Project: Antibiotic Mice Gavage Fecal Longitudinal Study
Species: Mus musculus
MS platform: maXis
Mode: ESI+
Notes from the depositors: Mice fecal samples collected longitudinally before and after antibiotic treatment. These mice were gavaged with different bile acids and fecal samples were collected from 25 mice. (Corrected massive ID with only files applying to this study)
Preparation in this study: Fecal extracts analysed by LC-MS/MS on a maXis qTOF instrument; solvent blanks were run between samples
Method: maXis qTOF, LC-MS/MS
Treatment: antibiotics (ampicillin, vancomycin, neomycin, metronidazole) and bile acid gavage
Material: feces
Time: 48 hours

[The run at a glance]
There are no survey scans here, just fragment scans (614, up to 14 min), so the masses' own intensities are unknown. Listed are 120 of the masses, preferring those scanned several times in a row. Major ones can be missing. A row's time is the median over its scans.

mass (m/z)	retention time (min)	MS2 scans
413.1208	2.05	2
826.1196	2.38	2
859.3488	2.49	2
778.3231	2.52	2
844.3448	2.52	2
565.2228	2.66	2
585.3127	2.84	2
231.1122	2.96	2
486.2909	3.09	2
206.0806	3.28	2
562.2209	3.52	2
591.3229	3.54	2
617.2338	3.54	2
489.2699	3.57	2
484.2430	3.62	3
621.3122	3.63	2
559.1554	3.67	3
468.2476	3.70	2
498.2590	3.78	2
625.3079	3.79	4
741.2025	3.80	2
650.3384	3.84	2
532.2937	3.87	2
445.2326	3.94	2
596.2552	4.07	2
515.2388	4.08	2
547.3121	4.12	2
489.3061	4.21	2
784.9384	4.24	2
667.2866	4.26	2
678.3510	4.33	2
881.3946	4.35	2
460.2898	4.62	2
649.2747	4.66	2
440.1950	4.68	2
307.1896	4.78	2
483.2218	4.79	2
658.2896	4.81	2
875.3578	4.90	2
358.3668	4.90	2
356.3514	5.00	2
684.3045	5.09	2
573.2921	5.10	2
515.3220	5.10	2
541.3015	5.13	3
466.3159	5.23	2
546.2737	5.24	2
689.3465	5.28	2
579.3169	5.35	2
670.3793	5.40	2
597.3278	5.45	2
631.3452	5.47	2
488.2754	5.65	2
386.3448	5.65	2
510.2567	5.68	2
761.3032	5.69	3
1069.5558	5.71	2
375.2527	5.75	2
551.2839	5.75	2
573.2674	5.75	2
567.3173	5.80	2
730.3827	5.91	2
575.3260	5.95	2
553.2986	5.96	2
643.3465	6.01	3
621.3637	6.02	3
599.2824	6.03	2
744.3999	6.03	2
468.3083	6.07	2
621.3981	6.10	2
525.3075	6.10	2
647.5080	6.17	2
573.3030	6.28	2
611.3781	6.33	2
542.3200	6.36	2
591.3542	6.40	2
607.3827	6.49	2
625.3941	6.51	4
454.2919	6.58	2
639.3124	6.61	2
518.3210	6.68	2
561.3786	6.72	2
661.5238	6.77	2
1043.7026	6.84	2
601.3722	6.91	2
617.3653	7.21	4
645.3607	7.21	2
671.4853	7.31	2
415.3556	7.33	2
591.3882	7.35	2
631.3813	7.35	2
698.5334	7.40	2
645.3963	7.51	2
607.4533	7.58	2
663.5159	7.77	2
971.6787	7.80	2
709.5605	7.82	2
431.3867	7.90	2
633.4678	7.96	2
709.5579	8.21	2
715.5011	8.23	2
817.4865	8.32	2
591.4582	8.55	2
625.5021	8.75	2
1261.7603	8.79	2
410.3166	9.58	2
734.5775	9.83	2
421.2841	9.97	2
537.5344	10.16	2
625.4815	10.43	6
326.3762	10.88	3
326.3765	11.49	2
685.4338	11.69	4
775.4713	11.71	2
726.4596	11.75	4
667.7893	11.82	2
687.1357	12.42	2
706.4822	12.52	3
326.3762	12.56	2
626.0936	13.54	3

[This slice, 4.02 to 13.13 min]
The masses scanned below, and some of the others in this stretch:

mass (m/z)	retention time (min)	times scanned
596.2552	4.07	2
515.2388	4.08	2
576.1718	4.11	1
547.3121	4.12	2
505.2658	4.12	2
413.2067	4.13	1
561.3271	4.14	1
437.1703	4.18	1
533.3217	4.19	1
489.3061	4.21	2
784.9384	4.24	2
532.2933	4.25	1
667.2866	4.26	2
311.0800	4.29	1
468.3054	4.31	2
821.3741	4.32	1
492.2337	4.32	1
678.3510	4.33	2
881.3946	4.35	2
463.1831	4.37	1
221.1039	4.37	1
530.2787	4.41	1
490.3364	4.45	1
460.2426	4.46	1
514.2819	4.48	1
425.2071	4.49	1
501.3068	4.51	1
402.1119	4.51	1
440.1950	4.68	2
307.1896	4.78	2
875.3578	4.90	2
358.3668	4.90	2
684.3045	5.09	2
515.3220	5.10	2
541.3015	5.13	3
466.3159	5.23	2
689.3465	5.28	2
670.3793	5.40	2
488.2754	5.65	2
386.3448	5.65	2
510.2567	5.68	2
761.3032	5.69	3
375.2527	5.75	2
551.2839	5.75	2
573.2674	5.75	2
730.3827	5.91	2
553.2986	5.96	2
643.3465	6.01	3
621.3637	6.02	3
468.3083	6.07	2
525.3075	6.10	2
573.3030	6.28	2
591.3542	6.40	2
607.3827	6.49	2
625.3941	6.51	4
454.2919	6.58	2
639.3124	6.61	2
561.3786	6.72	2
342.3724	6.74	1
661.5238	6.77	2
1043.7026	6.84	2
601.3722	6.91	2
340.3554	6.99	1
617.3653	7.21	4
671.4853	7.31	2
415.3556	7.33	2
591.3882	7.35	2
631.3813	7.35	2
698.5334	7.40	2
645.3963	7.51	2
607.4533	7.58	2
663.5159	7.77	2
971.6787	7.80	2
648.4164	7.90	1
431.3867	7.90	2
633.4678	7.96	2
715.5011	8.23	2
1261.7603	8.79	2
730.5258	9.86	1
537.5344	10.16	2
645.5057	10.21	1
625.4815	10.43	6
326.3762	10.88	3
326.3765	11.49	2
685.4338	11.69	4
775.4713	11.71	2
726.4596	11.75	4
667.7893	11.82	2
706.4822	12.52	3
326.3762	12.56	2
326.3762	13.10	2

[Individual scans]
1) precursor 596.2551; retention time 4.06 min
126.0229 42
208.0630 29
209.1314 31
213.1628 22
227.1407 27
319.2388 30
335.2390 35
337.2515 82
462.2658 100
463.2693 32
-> Tentatively 3-Sulfocholyltaurine, CC(CCC(=O)NCCS(=O)(=O)O)C1CCC2C3C(O)CC4CC(OS(=O)(=O)O)CCC4(C)C3CC(O)C12C or a related isomer (C26H45NO10S2, [M+H]+).
Peaks:
- 462.2658 = C22H40NO9+
- 337.2515 = C24H33O+
- 335.2390 = C21H35OS+
- 213.1628 = C16H21+
- 209.1314 = C16H17+
- 208.0630 = C7H14NO4S+
Chance of each structure for C26H45NO10S2 [M+H]+:
- 40% 3-Sulfocholyltaurine, CC(CCC(=O)NCCS(=O)(=O)O)C1CCC2C3C(O)CC4CC(OS(=O)(=O)O)CCC4(C)C3CC(O)C12C
- 13% CC(CCC(=O)NCCS(=O)(=O)O)C1CCC2C3C(OS(=O)(=O)O)CC4CC(O)CCC4(C)C3CC(O)C12C
- 6% CC(CCC(=O)NCCS(=O)(=O)O)C1CCC2C3C(OS(=O)(=O)O)C(O)C4CC(O)CCC4(C)C3CCC12C
- 41% none of these

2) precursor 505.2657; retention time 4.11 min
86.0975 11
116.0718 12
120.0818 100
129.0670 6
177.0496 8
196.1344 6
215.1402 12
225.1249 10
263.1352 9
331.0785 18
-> Ion formula probably C25H37N4O7+. A better scan would help confirm this.

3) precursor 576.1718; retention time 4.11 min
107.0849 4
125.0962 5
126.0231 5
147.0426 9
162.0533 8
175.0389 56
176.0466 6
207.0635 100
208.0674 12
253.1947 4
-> Ion formula probably C27H30NO13+. A better scan would help confirm this.
Peaks:
- 253.1947 = C19H25+
- 207.0635 = C11H11O4+
- 175.0389 = C10H7O3+
- 125.0962 = C8H13O+
- 107.0849 = C8H11+

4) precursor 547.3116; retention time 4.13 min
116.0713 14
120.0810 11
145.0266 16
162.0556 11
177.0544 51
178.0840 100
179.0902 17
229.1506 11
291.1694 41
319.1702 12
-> Likely formula C28H42N4O7 ([M+H]+, ion C28H43N4O7+). A better scan would help confirm this.
Peaks:
- 291.1694 = C16H23N2O3+
- 177.0544 = C10H9O3+
- 120.0810 = C8H10N+
- 116.0713 = C5H10NO2+

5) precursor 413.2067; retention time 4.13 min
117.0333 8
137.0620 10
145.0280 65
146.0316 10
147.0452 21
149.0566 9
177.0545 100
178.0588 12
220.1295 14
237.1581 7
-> Likely formula C23H28N2O5 ([M+H]+, ion C23H29N2O5+). Class: Cinnamic acids and derivatives.
Peaks:
- 237.1581 = C13H21N2O2+
- 177.0545 = C10H9O3+
- 145.0280 = C9H5O2+
- 117.0333 = C8H5O+
Chance of each structure for C23H28N2O5 [M+H]+:
- 15% COc1cc(C=CC(=O)NCCCCNC(=O)CCc2ccc(O)cc2)ccc1O (in silico)
- 3% COc1cc(C=CC(=O)N(CCCCN)C(=O)CCc2ccc(O)cc2)ccc1O (in silico)
- 82% none of these

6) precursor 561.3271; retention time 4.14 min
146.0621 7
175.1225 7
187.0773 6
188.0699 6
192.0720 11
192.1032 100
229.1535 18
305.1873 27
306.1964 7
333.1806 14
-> The ion is C29H45N4O7+. A better scan would help confirm this.

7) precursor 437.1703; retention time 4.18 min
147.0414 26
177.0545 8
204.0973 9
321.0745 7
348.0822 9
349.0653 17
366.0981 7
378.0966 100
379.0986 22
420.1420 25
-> Ion formula probably C24H25N2O6+. This spectrum alone may not be enough to confirm it.
Peaks:
- 420.1420 = C24H22NO6+
- 378.0966 = C21H16NO6+
- 366.0981 = C20H16NO6+
- 321.0745 = C19H13O5+
- 177.0545 = C10H9O3+

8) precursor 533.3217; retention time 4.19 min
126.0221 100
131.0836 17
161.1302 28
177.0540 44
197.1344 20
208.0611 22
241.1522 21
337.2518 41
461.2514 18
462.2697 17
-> Ion formula probably C26H49N2O7S+. This ion alone may not settle the call.
Peaks:
- 208.0611 = C10H10NO4+
- 197.1344 = C12H21S+
- 177.0540 = C10H9O3+
- 126.0221 = C2H8NO3S+

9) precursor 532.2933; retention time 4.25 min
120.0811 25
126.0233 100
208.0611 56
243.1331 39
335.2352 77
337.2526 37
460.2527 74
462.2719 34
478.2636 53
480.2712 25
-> Likely formula C26H45NO8S ([M+H]+, ion C26H46NO8S+).
Peaks:
- 478.2636 = C26H40NO5S+
- 460.2527 = C26H38NO4S+
- 337.2526 = C24H33O+
- 335.2352 = C24H31O+
- 208.0611 = C10H10NO4+
- 120.0811 = C8H10N+
Chance of each structure for C26H45NO8S [M+H]+:
- 5% CC(CCC(=O)NCCS(=O)(=O)O)C1CCC2C3C(O)CC4C(O)C(O)CCC4(C)C3CC(O)C12C
- 4% CC(CCC(=O)NCCS(=O)(=O)O)C1CCC2C3C(O)C(O)C4CC(O)CCC4(C)C3CC(O)C12C (in silico)
- 4% CC(CCC(=O)NCCS(=O)(=O)O)C1CCC2(O)C3C(O)CC4CC(O)CC(O)C4(C)C3CCC12C
- 87% none of these

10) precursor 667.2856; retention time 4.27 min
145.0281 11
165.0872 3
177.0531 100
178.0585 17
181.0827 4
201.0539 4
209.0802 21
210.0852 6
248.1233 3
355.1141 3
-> Ion formula probably C35H43N2O11+.
Peaks:
- 209.0802 = C11H13O4+
- 177.0531 = C10H9O3+
- 145.0281 = C9H5O2+

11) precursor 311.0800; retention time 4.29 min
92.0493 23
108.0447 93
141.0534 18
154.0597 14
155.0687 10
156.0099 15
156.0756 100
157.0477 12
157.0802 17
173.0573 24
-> [M+H]+ of C12H14N4O4S, probably Sulfadimethoxine, COc1cc(NS(=O)(=O)c2ccc(N)cc2)nc(OC)n1.
Peaks:
- 173.0573 = C9H7N3O+•
- 157.0477 = C5H7N3O3+•
- 156.0756 = C6H10N3O2+ (*Nc1cc(OC)nc(OC)n1)
- 156.0099 = C4H4N4OS+•
- 154.0597 = C6H8N3O2+ (*Nc1cc(OC)nc(OC)n1)
- 141.0534 = C7H9O3+
- 108.0447 = C6H6NO+
- 92.0493 = C6H6N+ (*c1ccc(N)cc1)
Chance of each structure for C12H14N4O4S [M+H]+:
- 73% Sulfadimethoxine, COc1cc(NS(=O)(=O)c2ccc(N)cc2)nc(OC)n1
- 9% sulphamoprine, COc1cc(OC)nc(NS(=O)(=O)c2ccc(N)cc2)n1
- 5% Sulfadoxine, COc1ncnc(NS(=O)(=O)c2ccc(N)cc2)c1OC
- 13% none of these

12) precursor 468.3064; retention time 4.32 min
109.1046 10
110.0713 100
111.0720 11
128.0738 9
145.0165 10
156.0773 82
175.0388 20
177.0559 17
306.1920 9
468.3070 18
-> Ion formula probably C24H42N3O6+.
Peaks:
- 468.3070 = C24H42N3O6+ (precursor)
- 306.1920 = C14H28NO6+
- 177.0559 = C13H7N+•
- 175.0388 = C10H7O3+
- 156.0773 = C6H10N3O2+
- 110.0713 = C5H8N3+

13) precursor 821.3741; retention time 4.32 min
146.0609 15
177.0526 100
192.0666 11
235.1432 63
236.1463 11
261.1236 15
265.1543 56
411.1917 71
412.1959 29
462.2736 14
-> Ion formula probably C46H53N4O10+.
Peaks:
- 462.2736 = C28H36N3O3+
- 411.1917 = C23H27N2O5+
- 265.1543 = C14H21N2O3+
- 261.1236 = C14H17N2O3+
- 235.1432 = C13H19N2O2+
- 192.0666 = C13H8N2+•
- 177.0526 = C8H7N3O2+•

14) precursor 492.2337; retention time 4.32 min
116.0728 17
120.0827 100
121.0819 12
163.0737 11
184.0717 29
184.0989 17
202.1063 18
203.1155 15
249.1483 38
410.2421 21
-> Unassigned.

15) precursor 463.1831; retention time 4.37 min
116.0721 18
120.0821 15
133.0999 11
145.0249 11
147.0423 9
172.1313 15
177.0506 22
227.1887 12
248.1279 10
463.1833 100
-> Tentatively Diferuloyl putrescine, COc1cc(C=CC(=O)NCCCCNC(=O)C=Cc2ccc(O)c(OC)c2)ccc1O (C24H28N2O6, [M+Na]+). This ion alone may not settle the call.
Peaks:
- 463.1833 = C24H28N2NaO6+ (precursor)
- 248.1279 = C14H18NO3+
- 177.0506 = C5H9N2O5+
- 147.0423 = C7H8NaO2+
- 133.0999 = C10H13+

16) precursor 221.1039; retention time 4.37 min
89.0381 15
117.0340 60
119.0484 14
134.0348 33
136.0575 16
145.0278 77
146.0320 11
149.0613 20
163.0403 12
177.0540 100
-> Likely calcium adduct ion: CaC6H19N3O3+.

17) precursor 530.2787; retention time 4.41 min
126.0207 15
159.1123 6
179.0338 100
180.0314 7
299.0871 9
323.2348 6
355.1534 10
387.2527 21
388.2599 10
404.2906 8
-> Ion formula probably C26H44NO8S+. A better scan would help confirm this.
Peaks:
- 388.2599 = C24H36O4+•
- 387.2527 = C24H35O4+
- 323.2348 = C23H31O+
- 180.0314 = C5H10NO4S+
- 179.0338 = C9H7O4+

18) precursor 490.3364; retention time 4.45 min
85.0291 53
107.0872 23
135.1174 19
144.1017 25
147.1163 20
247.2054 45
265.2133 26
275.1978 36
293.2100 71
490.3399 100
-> Ion formula probably C25H48NO8+.
Peaks:
- 490.3399 = C25H48NO8+ (precursor)
- 247.2054 = C17H27O+
- 147.1163 = C11H15+
- 144.1017 = C7H14NO2+
- 135.1174 = C10H15+
- 85.0291 = C4H5O2+

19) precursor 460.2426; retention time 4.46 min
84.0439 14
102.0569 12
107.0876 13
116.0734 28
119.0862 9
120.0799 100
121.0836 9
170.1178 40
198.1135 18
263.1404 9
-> Likely formula C24H33N3O6 ([M+H]+, ion C24H34N3O6+). A better scan would help confirm this.
Peaks:
- 198.1135 = C13H14N2+•
- 170.1178 = C9H16NO2+
- 120.0799 = C8H10N+
- 119.0862 = C9H11+
- 84.0439 = C4H6NO+

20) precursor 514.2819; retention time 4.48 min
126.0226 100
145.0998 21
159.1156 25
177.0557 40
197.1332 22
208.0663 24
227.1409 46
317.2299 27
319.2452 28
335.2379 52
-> Likely formula C26H43NO7S ([M+H]+, ion C26H44NO7S+).
Peaks:
- 197.1332 = C15H17+
- 159.1156 = C12H15+
- 145.0998 = C11H13+
- 126.0226 = C2H8NO3S+
Chance of each structure for C26H43NO7S [M+H]+:
- 14% 7-oxo-taurodeoxycholate, CC(CCC(=O)NCCS(=O)(=O)O)C1CCC2C3C(=O)CC4CC(O)CCC4(C)C3CC(O)C12C
- 5% CC(CCC(=O)NCCS(=O)(=O)O)C1CCC23C4C(CC(O)C12C)C1(C)CCC(O)CC1CC43O
- 3% CC(CCC(=O)NCCS(=O)(=O)O)C1CCC2C3C(O)CC4CC(=O)CCC4(C)C3CC(O)C12C
- 78% none of these

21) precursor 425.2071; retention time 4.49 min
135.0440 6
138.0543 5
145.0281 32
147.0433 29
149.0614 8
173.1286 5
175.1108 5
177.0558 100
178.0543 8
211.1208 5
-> Likely formula C24H28N2O5 ([M+H]+, ion C24H29N2O5+).
Peaks:
- 177.0558 = C13H7N+•
- 175.1108 = C12H15O+
- 173.1286 = C8H17N2O2+
- 147.0433 = C9H7O2+
- 145.0281 = C9H5O2+
- 138.0543 = C7H8NO2+
- 135.0440 = C8H7O2+

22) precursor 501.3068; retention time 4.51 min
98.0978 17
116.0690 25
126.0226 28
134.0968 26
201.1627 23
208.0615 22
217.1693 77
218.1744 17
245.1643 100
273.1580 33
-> Likely formula C27H40N4O5 ([M+H]+, ion C27H41N4O5+). A better scan would help confirm this.
Peaks:
- 273.1580 = C16H21N2O2+
- 245.1643 = C15H21N2O+
- 217.1693 = C14H21N2+
- 208.0615 = C13H8N2O+•
- 201.1627 = C15H21+
- 134.0968 = C9H12N+

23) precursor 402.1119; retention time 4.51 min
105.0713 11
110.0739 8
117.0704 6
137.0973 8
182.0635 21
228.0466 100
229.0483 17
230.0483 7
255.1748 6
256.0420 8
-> Fragments with one fitting formula: 117.0704 C9H9+.

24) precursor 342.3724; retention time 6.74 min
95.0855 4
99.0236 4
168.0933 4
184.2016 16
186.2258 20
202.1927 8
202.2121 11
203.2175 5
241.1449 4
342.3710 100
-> The ion is C22H48NO+. A better scan would help confirm this.

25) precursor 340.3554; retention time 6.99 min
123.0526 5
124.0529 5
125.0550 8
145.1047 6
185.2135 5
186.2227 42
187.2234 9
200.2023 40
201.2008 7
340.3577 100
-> Ion formula probably C22H46NO+. This spectrum alone may not be enough to confirm it.

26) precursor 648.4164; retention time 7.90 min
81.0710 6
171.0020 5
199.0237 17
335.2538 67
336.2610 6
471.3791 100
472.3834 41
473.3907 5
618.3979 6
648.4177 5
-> Ion formula probably C35H60NaO9+. What was isolated is the M+1 isotope of that ion.

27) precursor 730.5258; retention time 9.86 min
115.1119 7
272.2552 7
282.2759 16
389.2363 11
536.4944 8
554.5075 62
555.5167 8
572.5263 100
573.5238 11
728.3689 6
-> Fragments with one fitting formula: 115.1119 C7H15O+.

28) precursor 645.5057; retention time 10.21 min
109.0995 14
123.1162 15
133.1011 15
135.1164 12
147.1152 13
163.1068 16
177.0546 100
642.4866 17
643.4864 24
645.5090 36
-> Fragments with one fitting formula: 163.1068 C6H15N2O3+, 135.1164 C10H15+, 133.1011 C10H13+, 123.1162 C9H15+.

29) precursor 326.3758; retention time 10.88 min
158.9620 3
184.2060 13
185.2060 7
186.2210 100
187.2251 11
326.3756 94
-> Didecyl-dimethylammonium, CCCCCCCCCC[N+](C)(C)CCCCCCCCCC or a close isomer (C22H48N, [M]+).
Peaks:
- 326.3756 = C22H48N+ (precursor)
- 186.2210 = C12H28N+
- 184.2060 = C12H26N+

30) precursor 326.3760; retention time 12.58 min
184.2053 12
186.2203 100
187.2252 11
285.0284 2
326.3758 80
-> Didecyl-dimethylammonium, CCCCCCCCCC[N+](C)(C)CCCCCCCCCC or a close isomer (C22H48N, [M]+).
Peaks:
- 326.3758 = C22H48N+ (precursor)
- 186.2203 = C12H28N+
- 184.2053 = C12H26N+

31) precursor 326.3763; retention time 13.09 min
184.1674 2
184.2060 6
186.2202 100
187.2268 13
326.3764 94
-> Didecyl-dimethylammonium, CCCCCCCCCC[N+](C)(C)CCCCCCCCCC or a close isomer (C22H48N, [M]+).
Peaks:
- 326.3764 = C22H48N+ (precursor)
- 186.2202 = C12H28N+
- 184.2060 = C12H26N+

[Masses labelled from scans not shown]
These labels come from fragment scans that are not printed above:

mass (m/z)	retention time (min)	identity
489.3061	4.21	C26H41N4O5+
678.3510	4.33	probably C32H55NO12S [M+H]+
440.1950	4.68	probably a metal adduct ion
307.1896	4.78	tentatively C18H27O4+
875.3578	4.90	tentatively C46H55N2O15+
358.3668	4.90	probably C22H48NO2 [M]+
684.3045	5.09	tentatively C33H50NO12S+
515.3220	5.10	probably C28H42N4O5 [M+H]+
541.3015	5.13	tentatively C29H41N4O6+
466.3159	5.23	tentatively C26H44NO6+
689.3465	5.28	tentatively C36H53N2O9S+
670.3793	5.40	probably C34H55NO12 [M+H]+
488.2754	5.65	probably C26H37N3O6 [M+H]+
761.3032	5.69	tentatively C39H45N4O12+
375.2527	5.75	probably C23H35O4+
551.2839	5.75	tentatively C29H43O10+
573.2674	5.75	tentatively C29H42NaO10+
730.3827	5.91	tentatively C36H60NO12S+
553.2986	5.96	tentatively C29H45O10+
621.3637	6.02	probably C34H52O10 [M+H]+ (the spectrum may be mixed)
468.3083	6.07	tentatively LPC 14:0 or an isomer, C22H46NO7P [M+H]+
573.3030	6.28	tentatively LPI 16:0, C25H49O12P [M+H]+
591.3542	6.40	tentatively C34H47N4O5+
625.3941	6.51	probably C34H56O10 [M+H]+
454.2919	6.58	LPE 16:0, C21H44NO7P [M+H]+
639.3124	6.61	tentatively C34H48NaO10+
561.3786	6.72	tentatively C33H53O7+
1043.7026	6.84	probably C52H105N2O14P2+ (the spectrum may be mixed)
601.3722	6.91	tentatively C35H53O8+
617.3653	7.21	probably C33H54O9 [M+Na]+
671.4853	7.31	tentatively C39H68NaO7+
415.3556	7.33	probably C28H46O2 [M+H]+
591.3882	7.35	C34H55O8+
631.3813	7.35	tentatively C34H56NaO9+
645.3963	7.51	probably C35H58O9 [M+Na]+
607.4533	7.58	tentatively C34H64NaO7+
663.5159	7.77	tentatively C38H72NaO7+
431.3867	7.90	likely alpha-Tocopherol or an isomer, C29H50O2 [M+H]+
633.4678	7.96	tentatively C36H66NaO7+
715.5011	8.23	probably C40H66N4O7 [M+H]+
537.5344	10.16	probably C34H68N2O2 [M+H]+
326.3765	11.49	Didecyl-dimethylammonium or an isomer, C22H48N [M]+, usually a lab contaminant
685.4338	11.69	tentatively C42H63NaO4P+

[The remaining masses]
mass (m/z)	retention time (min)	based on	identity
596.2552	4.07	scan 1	tentatively 3-Sulfocholyltaurine or an isomer, C26H45NO10S2 [M+H]+
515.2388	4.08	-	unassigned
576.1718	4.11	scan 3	tentatively C27H30NO13+
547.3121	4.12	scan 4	probably C28H42N4O7 [M+H]+
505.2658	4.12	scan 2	tentatively C25H37N4O7+
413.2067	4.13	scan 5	probably C23H28N2O5 [M+H]+
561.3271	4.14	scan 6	probably C29H45N4O7+
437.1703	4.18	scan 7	tentatively C24H25N2O6+
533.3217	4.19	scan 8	tentatively C26H49N2O7S+
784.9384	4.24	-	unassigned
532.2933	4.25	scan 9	probably C26H45NO8S [M+H]+
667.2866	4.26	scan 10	tentatively C35H43N2O11+
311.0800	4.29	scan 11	likely Sulfadimethoxine, C12H14N4O4S [M+H]+, often an added standard
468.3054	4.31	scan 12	tentatively C24H42N3O6+
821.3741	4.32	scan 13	tentatively C46H53N4O10+
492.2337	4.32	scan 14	unassigned
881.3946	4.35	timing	probably [2M+H]+ of the molecule that gives 463.1831 (tentatively Diferuloyl putrescine)
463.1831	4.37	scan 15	tentatively Diferuloyl putrescine, C24H28N2O6 [M+Na]+
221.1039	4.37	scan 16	probably a calcium adduct ion
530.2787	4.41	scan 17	tentatively C26H44NO8S+
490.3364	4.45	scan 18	tentatively C25H48NO8+
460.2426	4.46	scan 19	probably C24H33N3O6 [M+H]+
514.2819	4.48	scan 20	probably C26H43NO7S [M+H]+
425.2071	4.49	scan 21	probably C24H28N2O5 [M+H]+
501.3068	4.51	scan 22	probably C27H40N4O5 [M+H]+
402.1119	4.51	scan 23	unassigned
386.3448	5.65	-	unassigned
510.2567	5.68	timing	probably [M+Na]+ of the molecule that gives 488.2754 (C26H37N3O6)
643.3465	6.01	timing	probably [M+Na]+ of the molecule that gives 621.3637 (C34H52O10)
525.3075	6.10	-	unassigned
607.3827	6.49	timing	probably [M+H-H2O]+ of the molecule that gives 625.3941 (C34H56O10)
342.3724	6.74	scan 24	probably C22H48NO+
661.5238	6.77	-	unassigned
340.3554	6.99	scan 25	tentatively C22H46NO+
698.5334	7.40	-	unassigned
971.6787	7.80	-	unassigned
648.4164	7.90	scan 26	perhaps an isotope peak of C35H60NaO9+
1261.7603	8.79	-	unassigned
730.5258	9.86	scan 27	unassigned
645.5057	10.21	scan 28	unassigned
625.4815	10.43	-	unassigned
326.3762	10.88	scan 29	Didecyl-dimethylammonium or an isomer, C22H48N [M]+, usually a lab contaminant
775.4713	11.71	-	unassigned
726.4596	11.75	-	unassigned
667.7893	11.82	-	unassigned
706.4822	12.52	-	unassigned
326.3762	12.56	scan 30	Didecyl-dimethylammonium or an isomer, C22H48N [M]+, usually a lab contaminant
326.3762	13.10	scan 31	Didecyl-dimethylammonium or an isomer, C22H48N [M]+, usually a lab contaminant

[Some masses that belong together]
- At 4.37 min, 2 masses probably come from one molecule, tentatively Diferuloyl putrescine (C24H28N2O6): 463.1831 [M+Na]+ and 881.3946 [2M+H]+.
- At 5.65 min, 2 masses probably come from one molecule, C26H37N3O6: 488.2754 [M+H]+ and 510.2567 [M+Na]+.
- At 6.02 min, 2 masses probably come from one molecule, C34H52O10: 621.3637 [M+H]+ and 643.3465 [M+Na]+.
- At 6.51 min, 2 masses probably come from one molecule, C34H56O10: 625.3941 [M+H]+ and 607.3827 [M+H-H2O]+.